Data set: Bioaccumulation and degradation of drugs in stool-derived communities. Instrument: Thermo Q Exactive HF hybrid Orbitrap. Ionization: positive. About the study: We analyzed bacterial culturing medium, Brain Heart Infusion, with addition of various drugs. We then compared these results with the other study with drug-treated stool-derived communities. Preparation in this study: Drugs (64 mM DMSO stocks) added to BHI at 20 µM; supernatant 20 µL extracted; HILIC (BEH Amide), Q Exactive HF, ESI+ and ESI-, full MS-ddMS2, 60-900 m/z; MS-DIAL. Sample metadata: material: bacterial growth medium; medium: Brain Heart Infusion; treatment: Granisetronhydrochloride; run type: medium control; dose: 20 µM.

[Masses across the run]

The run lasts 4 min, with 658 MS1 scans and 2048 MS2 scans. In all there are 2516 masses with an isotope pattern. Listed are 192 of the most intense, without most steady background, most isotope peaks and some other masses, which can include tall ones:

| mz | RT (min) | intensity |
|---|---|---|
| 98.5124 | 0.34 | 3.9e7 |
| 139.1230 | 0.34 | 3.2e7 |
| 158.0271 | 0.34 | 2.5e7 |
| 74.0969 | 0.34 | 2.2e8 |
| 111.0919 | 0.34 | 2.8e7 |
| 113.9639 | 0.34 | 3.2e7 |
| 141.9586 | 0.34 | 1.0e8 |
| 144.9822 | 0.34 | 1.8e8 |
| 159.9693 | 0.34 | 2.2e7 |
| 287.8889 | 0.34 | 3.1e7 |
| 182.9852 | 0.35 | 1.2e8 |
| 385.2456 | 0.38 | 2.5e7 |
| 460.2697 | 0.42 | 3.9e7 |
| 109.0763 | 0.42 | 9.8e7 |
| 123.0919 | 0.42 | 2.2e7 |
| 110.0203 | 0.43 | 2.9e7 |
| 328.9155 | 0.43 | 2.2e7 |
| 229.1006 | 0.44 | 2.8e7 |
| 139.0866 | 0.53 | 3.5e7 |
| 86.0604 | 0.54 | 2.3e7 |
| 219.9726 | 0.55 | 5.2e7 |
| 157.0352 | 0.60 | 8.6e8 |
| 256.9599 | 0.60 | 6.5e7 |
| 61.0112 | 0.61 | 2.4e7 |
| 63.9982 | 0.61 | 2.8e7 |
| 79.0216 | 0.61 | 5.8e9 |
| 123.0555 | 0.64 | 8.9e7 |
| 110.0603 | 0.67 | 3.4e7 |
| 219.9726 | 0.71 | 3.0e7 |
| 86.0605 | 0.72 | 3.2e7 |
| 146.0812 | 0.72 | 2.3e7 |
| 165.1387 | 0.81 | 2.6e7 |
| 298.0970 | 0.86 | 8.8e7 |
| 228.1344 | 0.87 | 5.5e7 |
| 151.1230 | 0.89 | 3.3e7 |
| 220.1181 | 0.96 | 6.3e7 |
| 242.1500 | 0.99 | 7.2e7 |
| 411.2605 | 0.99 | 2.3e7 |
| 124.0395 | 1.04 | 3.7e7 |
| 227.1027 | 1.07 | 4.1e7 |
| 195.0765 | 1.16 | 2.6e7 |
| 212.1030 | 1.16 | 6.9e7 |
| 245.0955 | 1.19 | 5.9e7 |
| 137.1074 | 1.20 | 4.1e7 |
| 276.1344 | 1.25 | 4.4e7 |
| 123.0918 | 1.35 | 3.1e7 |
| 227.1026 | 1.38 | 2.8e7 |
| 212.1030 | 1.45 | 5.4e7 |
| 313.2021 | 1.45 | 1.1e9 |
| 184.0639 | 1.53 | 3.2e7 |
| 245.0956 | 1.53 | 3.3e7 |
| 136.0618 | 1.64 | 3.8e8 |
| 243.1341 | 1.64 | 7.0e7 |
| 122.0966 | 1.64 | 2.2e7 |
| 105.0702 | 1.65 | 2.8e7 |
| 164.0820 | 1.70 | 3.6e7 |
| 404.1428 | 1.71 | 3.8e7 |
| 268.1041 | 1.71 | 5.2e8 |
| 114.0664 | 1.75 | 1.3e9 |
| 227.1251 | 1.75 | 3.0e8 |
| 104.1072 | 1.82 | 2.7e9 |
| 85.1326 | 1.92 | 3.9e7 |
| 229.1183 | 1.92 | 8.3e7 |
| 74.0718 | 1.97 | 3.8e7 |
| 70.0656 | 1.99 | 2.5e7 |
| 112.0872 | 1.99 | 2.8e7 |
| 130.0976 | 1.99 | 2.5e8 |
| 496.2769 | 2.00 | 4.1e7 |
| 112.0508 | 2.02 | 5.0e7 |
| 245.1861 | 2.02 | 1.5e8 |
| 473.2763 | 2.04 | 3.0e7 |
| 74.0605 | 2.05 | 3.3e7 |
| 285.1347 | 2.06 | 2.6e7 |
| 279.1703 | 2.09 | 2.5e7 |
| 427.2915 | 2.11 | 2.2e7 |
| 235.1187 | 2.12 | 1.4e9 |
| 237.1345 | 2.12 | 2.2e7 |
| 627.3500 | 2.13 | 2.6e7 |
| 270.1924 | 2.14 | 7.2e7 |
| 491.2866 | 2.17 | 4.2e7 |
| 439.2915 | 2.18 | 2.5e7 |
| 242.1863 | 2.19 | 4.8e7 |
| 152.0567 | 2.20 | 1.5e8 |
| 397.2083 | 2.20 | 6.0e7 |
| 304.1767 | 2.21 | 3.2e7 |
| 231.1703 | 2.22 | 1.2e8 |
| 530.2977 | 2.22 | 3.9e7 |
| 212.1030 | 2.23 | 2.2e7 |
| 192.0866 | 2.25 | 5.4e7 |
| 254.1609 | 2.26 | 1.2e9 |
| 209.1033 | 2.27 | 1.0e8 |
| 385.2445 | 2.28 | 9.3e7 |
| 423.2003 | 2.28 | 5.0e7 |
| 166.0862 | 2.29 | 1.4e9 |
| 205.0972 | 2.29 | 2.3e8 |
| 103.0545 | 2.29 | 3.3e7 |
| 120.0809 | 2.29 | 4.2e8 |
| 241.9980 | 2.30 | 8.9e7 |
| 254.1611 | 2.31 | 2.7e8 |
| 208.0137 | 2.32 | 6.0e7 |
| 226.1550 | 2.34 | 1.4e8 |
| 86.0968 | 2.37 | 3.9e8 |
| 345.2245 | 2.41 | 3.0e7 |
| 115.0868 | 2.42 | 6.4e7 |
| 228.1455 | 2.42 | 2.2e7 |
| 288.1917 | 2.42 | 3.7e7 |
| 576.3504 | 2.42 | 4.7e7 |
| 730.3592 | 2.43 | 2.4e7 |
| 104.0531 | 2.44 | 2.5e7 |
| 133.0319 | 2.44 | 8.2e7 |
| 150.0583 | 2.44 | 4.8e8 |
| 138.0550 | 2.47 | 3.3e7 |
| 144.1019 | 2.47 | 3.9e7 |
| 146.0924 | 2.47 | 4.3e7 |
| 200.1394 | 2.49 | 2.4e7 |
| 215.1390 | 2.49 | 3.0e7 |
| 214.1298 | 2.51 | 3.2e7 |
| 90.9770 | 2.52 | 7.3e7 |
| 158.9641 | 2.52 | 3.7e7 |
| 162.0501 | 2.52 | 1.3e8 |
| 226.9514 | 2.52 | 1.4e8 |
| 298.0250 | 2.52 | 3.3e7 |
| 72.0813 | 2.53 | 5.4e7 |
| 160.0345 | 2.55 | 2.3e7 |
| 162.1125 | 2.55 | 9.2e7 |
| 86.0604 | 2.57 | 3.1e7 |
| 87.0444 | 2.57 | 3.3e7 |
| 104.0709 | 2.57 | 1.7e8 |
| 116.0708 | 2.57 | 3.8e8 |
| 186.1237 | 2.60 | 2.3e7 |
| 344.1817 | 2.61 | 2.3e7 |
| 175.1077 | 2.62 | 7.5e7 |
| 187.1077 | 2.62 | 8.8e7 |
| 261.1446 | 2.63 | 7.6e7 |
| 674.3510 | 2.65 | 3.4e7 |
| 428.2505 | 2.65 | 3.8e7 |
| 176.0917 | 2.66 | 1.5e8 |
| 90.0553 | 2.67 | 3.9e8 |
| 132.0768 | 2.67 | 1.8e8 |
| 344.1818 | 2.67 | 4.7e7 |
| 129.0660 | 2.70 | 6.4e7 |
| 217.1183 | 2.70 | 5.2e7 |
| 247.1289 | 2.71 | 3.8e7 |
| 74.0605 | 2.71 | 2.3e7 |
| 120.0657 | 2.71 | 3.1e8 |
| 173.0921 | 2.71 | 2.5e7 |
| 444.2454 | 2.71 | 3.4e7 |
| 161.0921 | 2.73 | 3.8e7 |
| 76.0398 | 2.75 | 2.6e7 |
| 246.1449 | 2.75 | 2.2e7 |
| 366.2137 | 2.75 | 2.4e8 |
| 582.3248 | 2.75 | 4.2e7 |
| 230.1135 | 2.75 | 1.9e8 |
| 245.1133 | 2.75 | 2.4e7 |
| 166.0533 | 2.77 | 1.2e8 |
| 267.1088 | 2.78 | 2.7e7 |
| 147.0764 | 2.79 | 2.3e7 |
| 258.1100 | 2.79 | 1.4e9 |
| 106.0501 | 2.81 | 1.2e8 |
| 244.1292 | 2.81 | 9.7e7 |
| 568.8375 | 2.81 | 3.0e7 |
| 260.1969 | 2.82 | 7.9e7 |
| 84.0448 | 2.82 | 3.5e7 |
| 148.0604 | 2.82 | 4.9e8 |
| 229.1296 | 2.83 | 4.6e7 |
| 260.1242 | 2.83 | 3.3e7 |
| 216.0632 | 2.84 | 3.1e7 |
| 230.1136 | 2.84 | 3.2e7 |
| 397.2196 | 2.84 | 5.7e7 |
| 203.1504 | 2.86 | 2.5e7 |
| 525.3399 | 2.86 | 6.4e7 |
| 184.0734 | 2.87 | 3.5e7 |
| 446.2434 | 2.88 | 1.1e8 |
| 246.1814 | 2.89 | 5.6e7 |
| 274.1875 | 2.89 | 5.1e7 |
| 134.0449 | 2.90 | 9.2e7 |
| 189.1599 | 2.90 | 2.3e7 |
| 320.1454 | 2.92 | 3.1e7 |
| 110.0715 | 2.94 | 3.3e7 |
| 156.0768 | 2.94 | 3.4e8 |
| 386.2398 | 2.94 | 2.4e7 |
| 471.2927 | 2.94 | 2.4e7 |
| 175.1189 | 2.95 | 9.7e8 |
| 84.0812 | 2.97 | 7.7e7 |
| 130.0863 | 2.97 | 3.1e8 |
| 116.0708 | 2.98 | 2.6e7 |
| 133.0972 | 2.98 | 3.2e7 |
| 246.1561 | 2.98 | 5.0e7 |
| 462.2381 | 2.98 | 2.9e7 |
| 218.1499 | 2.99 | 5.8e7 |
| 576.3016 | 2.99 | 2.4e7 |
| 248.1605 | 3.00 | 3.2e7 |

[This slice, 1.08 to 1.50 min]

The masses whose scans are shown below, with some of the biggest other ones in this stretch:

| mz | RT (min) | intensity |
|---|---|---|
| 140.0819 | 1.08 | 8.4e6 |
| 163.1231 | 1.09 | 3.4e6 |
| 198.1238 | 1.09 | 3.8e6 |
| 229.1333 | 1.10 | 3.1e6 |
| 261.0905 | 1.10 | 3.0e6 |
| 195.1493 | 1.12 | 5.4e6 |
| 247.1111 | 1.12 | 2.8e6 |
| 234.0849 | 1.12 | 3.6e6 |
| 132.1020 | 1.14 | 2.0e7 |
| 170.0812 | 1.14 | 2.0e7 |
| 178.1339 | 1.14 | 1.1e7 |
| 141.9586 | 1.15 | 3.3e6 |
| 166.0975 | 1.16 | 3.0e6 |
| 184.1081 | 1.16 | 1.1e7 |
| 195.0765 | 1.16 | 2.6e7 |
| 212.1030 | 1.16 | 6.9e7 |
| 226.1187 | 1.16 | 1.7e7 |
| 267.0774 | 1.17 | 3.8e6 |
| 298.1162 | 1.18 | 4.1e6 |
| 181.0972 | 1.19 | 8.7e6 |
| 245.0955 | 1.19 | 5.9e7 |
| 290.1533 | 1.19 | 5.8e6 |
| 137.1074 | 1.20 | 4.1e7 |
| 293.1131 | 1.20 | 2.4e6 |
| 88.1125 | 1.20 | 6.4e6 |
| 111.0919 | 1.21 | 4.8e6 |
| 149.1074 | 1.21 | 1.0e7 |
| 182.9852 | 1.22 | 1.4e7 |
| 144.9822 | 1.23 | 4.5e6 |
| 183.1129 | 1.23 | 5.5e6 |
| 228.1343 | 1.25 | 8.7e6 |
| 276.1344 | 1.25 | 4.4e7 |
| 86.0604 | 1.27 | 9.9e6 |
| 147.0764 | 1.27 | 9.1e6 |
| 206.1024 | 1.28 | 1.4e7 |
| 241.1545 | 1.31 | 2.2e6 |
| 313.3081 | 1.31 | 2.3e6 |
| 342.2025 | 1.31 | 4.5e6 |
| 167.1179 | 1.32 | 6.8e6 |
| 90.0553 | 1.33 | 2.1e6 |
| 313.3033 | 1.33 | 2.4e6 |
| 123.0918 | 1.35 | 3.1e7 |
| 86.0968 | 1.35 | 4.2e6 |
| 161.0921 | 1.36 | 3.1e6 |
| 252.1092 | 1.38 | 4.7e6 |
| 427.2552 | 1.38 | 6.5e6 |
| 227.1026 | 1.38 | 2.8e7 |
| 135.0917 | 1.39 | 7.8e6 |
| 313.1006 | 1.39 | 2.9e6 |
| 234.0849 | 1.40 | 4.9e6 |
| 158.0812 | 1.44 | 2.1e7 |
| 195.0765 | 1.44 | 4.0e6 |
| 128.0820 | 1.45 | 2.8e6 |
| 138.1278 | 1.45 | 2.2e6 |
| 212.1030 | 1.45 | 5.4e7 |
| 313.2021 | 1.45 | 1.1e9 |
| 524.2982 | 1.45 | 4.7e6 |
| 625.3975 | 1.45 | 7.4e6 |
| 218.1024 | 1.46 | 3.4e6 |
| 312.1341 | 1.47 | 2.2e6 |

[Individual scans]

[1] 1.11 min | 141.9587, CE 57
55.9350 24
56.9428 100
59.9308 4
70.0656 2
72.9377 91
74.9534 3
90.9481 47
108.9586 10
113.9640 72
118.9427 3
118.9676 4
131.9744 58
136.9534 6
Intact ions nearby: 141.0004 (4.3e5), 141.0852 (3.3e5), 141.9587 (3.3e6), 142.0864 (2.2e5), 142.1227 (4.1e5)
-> Likely inorganic or metal-containing ion.

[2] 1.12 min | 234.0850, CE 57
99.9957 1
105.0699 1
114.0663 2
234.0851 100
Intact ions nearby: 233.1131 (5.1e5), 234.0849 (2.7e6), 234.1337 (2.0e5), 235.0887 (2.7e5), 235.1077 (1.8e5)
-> Best ion formula, uncertain: C9H13N3NaO3+. Another ion of the same compound would help confirm this.
Peaks: 105.0699 C8H9+; 114.0663 C4H8N3O+; 234.0851 C9H13N3NaO3+ precursor

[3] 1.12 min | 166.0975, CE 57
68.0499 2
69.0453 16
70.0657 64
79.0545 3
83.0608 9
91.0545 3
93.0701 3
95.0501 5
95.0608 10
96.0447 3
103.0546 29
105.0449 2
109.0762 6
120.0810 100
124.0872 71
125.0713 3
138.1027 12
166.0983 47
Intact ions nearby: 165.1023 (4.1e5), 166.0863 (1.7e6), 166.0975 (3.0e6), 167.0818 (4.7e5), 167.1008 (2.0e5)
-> C8H12N3O+; most likely C8H11N3O as [M+H]+. No structure assigned.
Peaks: 69.0453 C3H5N2+ (loss of C5H7NO); 70.0657 C4H8N+ (loss of C4H4N2O); 83.0608 C4H7N2+ (loss of C4H5NO); 95.0501 C6H7O+ (loss of C2H5N3); 95.0608 C5H7N2+ (loss of C3H5NO); 109.0762 C6H9N2+ (loss of C2H3NO); 124.0872 C6H10N3+ (loss of C2H2O); 138.1027 C7H12N3+ (loss of CO); 166.0983 C8H12N3O+ precursor

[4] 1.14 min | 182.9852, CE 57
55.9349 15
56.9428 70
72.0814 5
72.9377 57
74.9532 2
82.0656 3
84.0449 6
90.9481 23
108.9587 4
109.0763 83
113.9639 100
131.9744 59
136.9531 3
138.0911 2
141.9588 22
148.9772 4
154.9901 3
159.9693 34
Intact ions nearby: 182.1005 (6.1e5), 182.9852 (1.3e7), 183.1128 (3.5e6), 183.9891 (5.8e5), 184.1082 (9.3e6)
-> Likely inorganic or metal-containing ion.

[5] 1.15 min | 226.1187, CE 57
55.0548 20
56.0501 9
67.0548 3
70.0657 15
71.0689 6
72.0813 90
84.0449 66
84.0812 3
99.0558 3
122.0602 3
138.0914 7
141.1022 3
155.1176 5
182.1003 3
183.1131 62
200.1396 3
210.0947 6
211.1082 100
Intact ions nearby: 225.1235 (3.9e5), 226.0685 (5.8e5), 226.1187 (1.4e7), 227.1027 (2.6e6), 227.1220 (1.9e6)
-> C10H16N3O3+; most likely C10H15N3O3 as [M+H]+. No structure assigned. This scan alone may not settle the call.
Candidates for C10H15N3O3 [M+H]+, with the chance of each: NC(=O)CCC1NC(=O)C2CCCN2C1=O (in silico), p=18%; NC(=O)C1CCC(=O)N2CCCC2C(=O)N1, p=4%; NC(=O)C1CCCN1C(=O)C1CCC(=O)N1, p=3%; something else, p=75%
Peaks: 55.0548 C4H7+; 56.0501 C3H6N+; 70.0657 C4H8N+; 72.0813 C4H10N+; 84.0449 C4H6NO+; 138.0914 C8H12NO+ (loss of C2H4N2O2); 155.1176 C8H15N2O+ (loss of C2HNO2); 183.1131 C9H15N2O2+ (loss of HNCO)

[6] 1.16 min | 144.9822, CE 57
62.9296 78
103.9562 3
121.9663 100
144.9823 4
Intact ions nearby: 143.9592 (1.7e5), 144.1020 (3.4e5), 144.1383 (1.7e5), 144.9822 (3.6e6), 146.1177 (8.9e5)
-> Likely inorganic or metal-containing ion.

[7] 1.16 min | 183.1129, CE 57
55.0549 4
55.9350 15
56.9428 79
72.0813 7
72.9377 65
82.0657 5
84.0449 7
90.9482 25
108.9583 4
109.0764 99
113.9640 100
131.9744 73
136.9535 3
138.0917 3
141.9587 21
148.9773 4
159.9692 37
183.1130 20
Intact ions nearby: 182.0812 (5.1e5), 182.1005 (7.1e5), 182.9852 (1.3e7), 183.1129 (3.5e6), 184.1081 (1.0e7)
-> Best ion formula, uncertain: C9H15N2O2+. May be an in-source fragment. Much of the strong signal is not assigned to this ion. The spectrum may be mixed.

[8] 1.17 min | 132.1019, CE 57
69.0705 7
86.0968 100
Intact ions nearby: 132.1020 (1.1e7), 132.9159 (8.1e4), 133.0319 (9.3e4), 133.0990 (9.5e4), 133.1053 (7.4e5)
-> [M+H]+ of C6H13NO2; a weak lead is Leucine, CC(C)CC(N)C(=O)O or something close to it.
Candidates for C6H13NO2 [M+H]+, with the chance of each: Leucine, CC(C)CC(N)C(=O)O, p=15%; Isoleucine, CCC(C)C(N)C(=O)O, p=10%; something else, p=75%
Peaks: 69.0705 C5H9+ (loss of CH5NO2); 86.0968 C5H12N+ (loss of CH2O2)

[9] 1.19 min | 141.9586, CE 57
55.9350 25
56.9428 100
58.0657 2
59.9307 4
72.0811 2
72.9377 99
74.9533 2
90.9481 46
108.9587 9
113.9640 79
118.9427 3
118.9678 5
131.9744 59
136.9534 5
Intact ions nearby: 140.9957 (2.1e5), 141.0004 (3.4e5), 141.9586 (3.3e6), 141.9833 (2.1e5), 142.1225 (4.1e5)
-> Likely inorganic or metal-containing ion.

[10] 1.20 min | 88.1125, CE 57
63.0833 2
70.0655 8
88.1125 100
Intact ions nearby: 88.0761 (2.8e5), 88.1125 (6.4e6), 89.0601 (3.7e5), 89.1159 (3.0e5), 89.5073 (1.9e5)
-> Composition C5H14N+; not identified further. This scan alone may not settle the call.

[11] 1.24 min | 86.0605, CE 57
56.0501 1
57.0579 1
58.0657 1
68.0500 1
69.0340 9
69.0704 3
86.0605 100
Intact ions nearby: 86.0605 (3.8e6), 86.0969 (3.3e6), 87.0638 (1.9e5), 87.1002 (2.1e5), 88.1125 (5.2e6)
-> Mass differences fit NH3 to 69.0340, H2O to 68.0500. By mass alone: 69.0340 C4H5O+, 68.0500 C4H6N+, 58.0657 C3H8N+, 56.0501 C3H6N+. No formula scored well. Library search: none.

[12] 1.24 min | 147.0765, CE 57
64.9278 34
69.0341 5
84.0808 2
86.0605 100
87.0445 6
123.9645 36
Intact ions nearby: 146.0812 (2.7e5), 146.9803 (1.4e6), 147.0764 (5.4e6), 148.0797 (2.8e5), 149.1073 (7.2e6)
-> [M+H]+ of C5H10N2O3; best candidate, uncertain: 4-Ureido-butyric acid, NC(=O)NCCCC(=O)O.
Candidates for C5H10N2O3 [M+H]+, with the chance of each: 4-Ureido-butyric acid, NC(=O)NCCCC(=O)O, p=50%; something else, p=50%
Peaks: 69.0341 C4H5O+ (loss of CH6N2O2); 86.0605 C4H8NO+ (loss of CH3NO2); 87.0445 C4H7O2+ (loss of CH4N2O)

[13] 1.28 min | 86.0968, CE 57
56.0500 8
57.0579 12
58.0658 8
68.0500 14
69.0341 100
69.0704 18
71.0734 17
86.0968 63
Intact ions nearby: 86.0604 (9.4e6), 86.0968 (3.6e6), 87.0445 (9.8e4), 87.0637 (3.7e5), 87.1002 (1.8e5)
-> C5H12N+; most likely C5H11N as [M+H]+. No structure assigned. The spectrum may be mixed.

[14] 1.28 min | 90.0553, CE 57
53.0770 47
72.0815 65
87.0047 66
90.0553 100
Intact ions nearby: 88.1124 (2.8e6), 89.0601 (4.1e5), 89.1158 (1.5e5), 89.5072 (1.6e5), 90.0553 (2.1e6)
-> Best ion formula, uncertain: C3H8NO2+. This scan alone may not settle the call. Much of the strong signal is not assigned to this ion.

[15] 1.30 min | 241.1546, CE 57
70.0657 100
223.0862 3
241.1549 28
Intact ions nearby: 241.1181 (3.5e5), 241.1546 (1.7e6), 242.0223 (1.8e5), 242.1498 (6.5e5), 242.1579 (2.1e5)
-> C12H21N2O3+; most likely C12H20N2O3 as [M+H]+. No structure assigned. Class: Carboxylic acids and derivatives.
Candidates for C12H20N2O3 [M+H]+, with the chance of each: O=C(NC1(C(=O)O)CCCCC1)C1CCCN1, p=41%; something else, p=59%
Peaks: 70.0657 C4H8N+; 241.1549 C12H21N2O3+ precursor

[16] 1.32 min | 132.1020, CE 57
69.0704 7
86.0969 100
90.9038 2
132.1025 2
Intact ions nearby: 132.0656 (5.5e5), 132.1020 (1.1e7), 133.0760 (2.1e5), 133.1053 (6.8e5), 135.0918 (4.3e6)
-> Composition C6H14NO2+; not identified further.
Peaks: 69.0704 C5H9+ (loss of CH5NO2); 86.0969 C5H12N+ (loss of CH2O2); 132.1025 C6H14NO2+ precursor

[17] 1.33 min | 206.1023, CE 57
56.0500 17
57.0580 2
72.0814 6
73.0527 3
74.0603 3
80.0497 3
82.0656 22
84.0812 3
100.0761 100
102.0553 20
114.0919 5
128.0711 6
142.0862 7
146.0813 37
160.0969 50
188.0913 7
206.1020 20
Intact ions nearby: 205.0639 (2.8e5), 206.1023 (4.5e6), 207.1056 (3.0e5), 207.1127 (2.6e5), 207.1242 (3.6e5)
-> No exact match. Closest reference: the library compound, CC(NC(C(=O)O)C(C)O)C(=O)O ([M+H]+ 192.0866), shifted by +14.0157 (+CH2). That gives C8H15NO5 ([M+H]+). Treat the relationship as a lead only.
Peaks: 56.0500 C3H6N+; 74.0603 C3H8NO+; 82.0656 C5H8N+; 84.0812 C5H10N+; 100.0761 C5H10NO+; 102.0553 C4H8NO2+; 114.0919 C6H12NO+ (loss of C2H4O4); 128.0711 C6H10NO2+ (loss of C2H6O3); 142.0862 C7H12NO2+ (loss of CH2O2 + H2O); 146.0813 C6H12NO3+ (loss of C2H4O2); 160.0969 C7H14NO3+ (loss of CH2O2); 188.0913 C8H14NO4+ (loss of H2O); 206.1020 C8H16NO5+ precursor

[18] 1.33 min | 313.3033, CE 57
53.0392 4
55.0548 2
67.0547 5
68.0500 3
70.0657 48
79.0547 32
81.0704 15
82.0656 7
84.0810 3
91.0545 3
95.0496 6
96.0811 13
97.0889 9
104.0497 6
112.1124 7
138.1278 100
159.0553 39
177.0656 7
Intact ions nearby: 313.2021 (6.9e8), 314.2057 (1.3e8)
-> By mass alone: 112.1124 C7H14N+, 104.0497 C7H6N+, 96.0811 C6H10N+, 95.0496 C6H7O+, 82.0656 C5H8N+, 81.0704 C6H9+, 79.0547 C6H7+, 70.0657 C4H8N+. No formula scored well. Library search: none. The spectrum may be mixed.

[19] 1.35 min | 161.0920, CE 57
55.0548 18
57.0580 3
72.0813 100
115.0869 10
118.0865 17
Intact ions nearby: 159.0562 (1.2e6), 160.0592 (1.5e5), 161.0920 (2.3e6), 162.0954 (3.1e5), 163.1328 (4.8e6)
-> Likely N-carbamoyl-valine, CC(C)C(NC(N)=O)C(=O)O (C6H12N2O3, [M+H]+).
Candidates for C6H12N2O3 [M+H]+, with the chance of each: N-carbamoyl-valine, CC(C)C(NC(N)=O)C(=O)O, p=80%; something else, p=20%
Peaks: 55.0548 C4H7+; 72.0813 C4H10N+ valine immonium; 115.0869 C5H11N2O+ (loss of CH2O2); 118.0865 C5H12NO2+ (loss of HNCO)

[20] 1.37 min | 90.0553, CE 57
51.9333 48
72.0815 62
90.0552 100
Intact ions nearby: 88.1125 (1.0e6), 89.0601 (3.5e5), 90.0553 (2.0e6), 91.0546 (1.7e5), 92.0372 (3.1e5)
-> Best ion formula, uncertain: C3H8NO2+. This scan alone may not settle the call. Much of the strong signal is not assigned to this ion.

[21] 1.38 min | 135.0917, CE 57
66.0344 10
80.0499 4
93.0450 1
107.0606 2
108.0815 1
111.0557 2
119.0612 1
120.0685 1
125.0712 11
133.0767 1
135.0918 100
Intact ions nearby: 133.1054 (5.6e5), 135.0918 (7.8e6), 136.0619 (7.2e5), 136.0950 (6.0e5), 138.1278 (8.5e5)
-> C8H11N2+; most likely C8H10N2 as [M+H]+. No structure assigned.
Candidates for C8H10N2 [M+H]+, with the chance of each: 5,6,7,8-tetrahydroquinoxaline, c1cnc2c(n1)CCCC2, p=13%; 2-Allyl-6-methylpyrazine, C=CCc1cncc(C)n1, p=6%; something else, p=81%
Peaks: 66.0344 C4H4N+ (loss of C4H7N); 80.0499 C5H6N+ (loss of C3H5N); 93.0450 C5H5N2+ (loss of C3H6); 107.0606 C6H7N2+ (loss of C2H4); 108.0815 C7H10N+ (loss of HCN); 119.0612 C7H7N2+ (loss of CH4); 120.0685 C7H8N2+•; 135.0918 C8H11N2+ precursor

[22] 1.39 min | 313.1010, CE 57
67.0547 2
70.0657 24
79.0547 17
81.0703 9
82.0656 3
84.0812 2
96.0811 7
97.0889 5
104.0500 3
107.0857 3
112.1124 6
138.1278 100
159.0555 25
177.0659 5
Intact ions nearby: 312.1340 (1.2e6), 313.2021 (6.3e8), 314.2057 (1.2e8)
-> By mass alone: 159.0555 C9H7N2O+, 112.1124 C7H14N+, 96.0811 C6H10N+, 81.0703 C6H9+, 79.0547 C6H7+, 70.0657 C4H8N+. Tentative formulas, best first: C17H17N2O2S+, score 0.14. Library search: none. The spectrum may be mixed.

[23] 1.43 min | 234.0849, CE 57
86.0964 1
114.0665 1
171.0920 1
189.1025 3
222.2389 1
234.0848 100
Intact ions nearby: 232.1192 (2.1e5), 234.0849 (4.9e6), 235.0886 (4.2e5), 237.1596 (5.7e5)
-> Composition C9H13N3NaO3+; not identified further. Another ion of the same compound would help confirm this.

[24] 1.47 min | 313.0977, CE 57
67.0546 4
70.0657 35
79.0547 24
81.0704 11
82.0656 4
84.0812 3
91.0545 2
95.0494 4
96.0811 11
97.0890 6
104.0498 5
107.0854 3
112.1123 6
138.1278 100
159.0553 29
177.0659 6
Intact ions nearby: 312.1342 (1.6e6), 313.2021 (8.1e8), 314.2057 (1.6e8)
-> By mass alone: 159.0553 C9H7N2O+, 138.1278 C9H16N+, 112.1123 C7H14N+, 104.0498 C7H6N+, 96.0811 C6H10N+, 81.0704 C6H9+, 79.0547 C6H7+, 70.0657 C4H8N+. No formula scored well. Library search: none. The spectrum may be mixed.

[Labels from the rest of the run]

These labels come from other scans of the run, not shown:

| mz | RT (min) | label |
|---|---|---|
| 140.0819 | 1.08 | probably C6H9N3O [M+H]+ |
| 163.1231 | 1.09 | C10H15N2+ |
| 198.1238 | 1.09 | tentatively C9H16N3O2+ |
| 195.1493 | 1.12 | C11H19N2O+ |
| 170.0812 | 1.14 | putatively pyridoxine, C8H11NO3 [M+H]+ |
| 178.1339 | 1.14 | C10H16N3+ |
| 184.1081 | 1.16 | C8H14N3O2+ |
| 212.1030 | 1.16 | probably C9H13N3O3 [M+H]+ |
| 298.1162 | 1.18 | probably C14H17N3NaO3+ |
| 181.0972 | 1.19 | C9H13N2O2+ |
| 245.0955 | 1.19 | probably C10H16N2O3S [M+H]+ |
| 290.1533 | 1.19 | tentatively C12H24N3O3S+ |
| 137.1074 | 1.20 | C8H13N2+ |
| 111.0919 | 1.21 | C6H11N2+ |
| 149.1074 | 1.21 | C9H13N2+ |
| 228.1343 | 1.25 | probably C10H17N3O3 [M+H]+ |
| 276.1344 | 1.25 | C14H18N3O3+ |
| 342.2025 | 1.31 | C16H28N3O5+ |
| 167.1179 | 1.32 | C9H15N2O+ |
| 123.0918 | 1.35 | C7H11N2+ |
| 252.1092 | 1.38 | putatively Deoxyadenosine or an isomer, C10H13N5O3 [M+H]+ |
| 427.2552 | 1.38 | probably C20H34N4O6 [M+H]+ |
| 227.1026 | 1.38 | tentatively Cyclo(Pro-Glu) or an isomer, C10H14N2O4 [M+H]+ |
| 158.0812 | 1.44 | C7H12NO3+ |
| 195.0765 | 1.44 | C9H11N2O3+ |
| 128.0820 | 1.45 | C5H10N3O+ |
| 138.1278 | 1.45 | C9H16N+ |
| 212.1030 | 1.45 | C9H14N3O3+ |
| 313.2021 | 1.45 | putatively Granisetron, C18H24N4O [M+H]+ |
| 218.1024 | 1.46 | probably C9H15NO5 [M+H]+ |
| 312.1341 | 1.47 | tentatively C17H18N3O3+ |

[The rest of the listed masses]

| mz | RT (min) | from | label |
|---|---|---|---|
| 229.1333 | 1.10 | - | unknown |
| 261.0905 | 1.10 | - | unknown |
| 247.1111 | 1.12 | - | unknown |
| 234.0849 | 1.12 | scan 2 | tentatively C9H13N3NaO3+ |
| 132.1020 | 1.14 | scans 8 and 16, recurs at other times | tentatively Leucine or an isomer, C6H13NO2 [M+H]+ (perhaps background, or a peak's tail) |
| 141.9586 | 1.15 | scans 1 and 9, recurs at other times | probably an inorganic or metal-containing ion (perhaps background, or a peak's tail) |
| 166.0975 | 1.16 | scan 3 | probably C8H11N3O [M+H]+ |
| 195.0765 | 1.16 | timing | probably [M+H-NH3]+ of the molecule that gives 212.1030 (C9H13N3O3) |
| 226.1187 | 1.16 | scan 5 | probably C10H15N3O3 [M+H]+ |
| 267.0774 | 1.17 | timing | probably [M+Na]+ of the molecule that gives 245.0955 (C10H16N2O3S) |
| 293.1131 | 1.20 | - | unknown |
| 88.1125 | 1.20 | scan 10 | probably C5H14N+ |
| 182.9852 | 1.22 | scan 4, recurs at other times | probably an inorganic or metal-containing ion (perhaps background, or a peak's tail) |
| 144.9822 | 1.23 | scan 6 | probably an inorganic or metal-containing ion |
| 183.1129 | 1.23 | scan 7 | tentatively C9H15N2O2+ (the spectrum may be mixed) |
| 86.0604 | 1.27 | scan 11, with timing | probably an in-source fragment of the molecule that gives 147.0764 (tentatively 4-Ureido-butyric acid) |
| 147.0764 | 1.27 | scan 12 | tentatively 4-Ureido-butyric acid, C5H10N2O3 [M+H]+ |
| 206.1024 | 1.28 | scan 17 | probably C8H15NO5 [M+H]+ |
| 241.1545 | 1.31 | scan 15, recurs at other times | probably C12H20N2O3 [M+H]+ (perhaps background, or a peak's tail) |
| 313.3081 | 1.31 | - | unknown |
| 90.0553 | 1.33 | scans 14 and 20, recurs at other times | tentatively C3H8NO2+ (the spectrum may be mixed) (perhaps background, or a peak's tail) |
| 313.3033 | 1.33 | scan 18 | unknown |
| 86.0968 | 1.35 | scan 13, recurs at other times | probably C5H11N [M+H]+ (the spectrum may be mixed) (perhaps background, or a peak's tail) |
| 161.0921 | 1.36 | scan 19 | likely N-carbamoyl-valine, C6H12N2O3 [M+H]+ |
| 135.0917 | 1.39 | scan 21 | probably C8H10N2 [M+H]+ |
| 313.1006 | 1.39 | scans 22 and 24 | unknown |
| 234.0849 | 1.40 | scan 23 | probably C9H13N3NaO3+ |
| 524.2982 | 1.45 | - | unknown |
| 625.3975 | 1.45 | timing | probably [2M+H]+ of the molecule that gives 313.2021 (putatively Granisetron) |

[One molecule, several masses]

- At 1.16 min, 2 masses probably come from one molecule, C9H13N3O3: 212.1030 [M+H]+ and 195.0765 [M+H-NH3]+.
- At 1.19 min, 2 masses probably come from one molecule, C10H16N2O3S: 245.0955 [M+H]+ and 267.0774 [M+Na]+.
- At 1.27 min, 2 masses probably come from one molecule, tentatively 4-Ureido-butyric acid (C5H10N2O3): 147.0764 [M+H]+ and 86.0604 fragment.
- At 1.45 min, 2 masses probably come from one molecule, putatively Granisetron (C18H24N4O): 313.2021 [M+H]+ and 625.3975 [2M+H]+.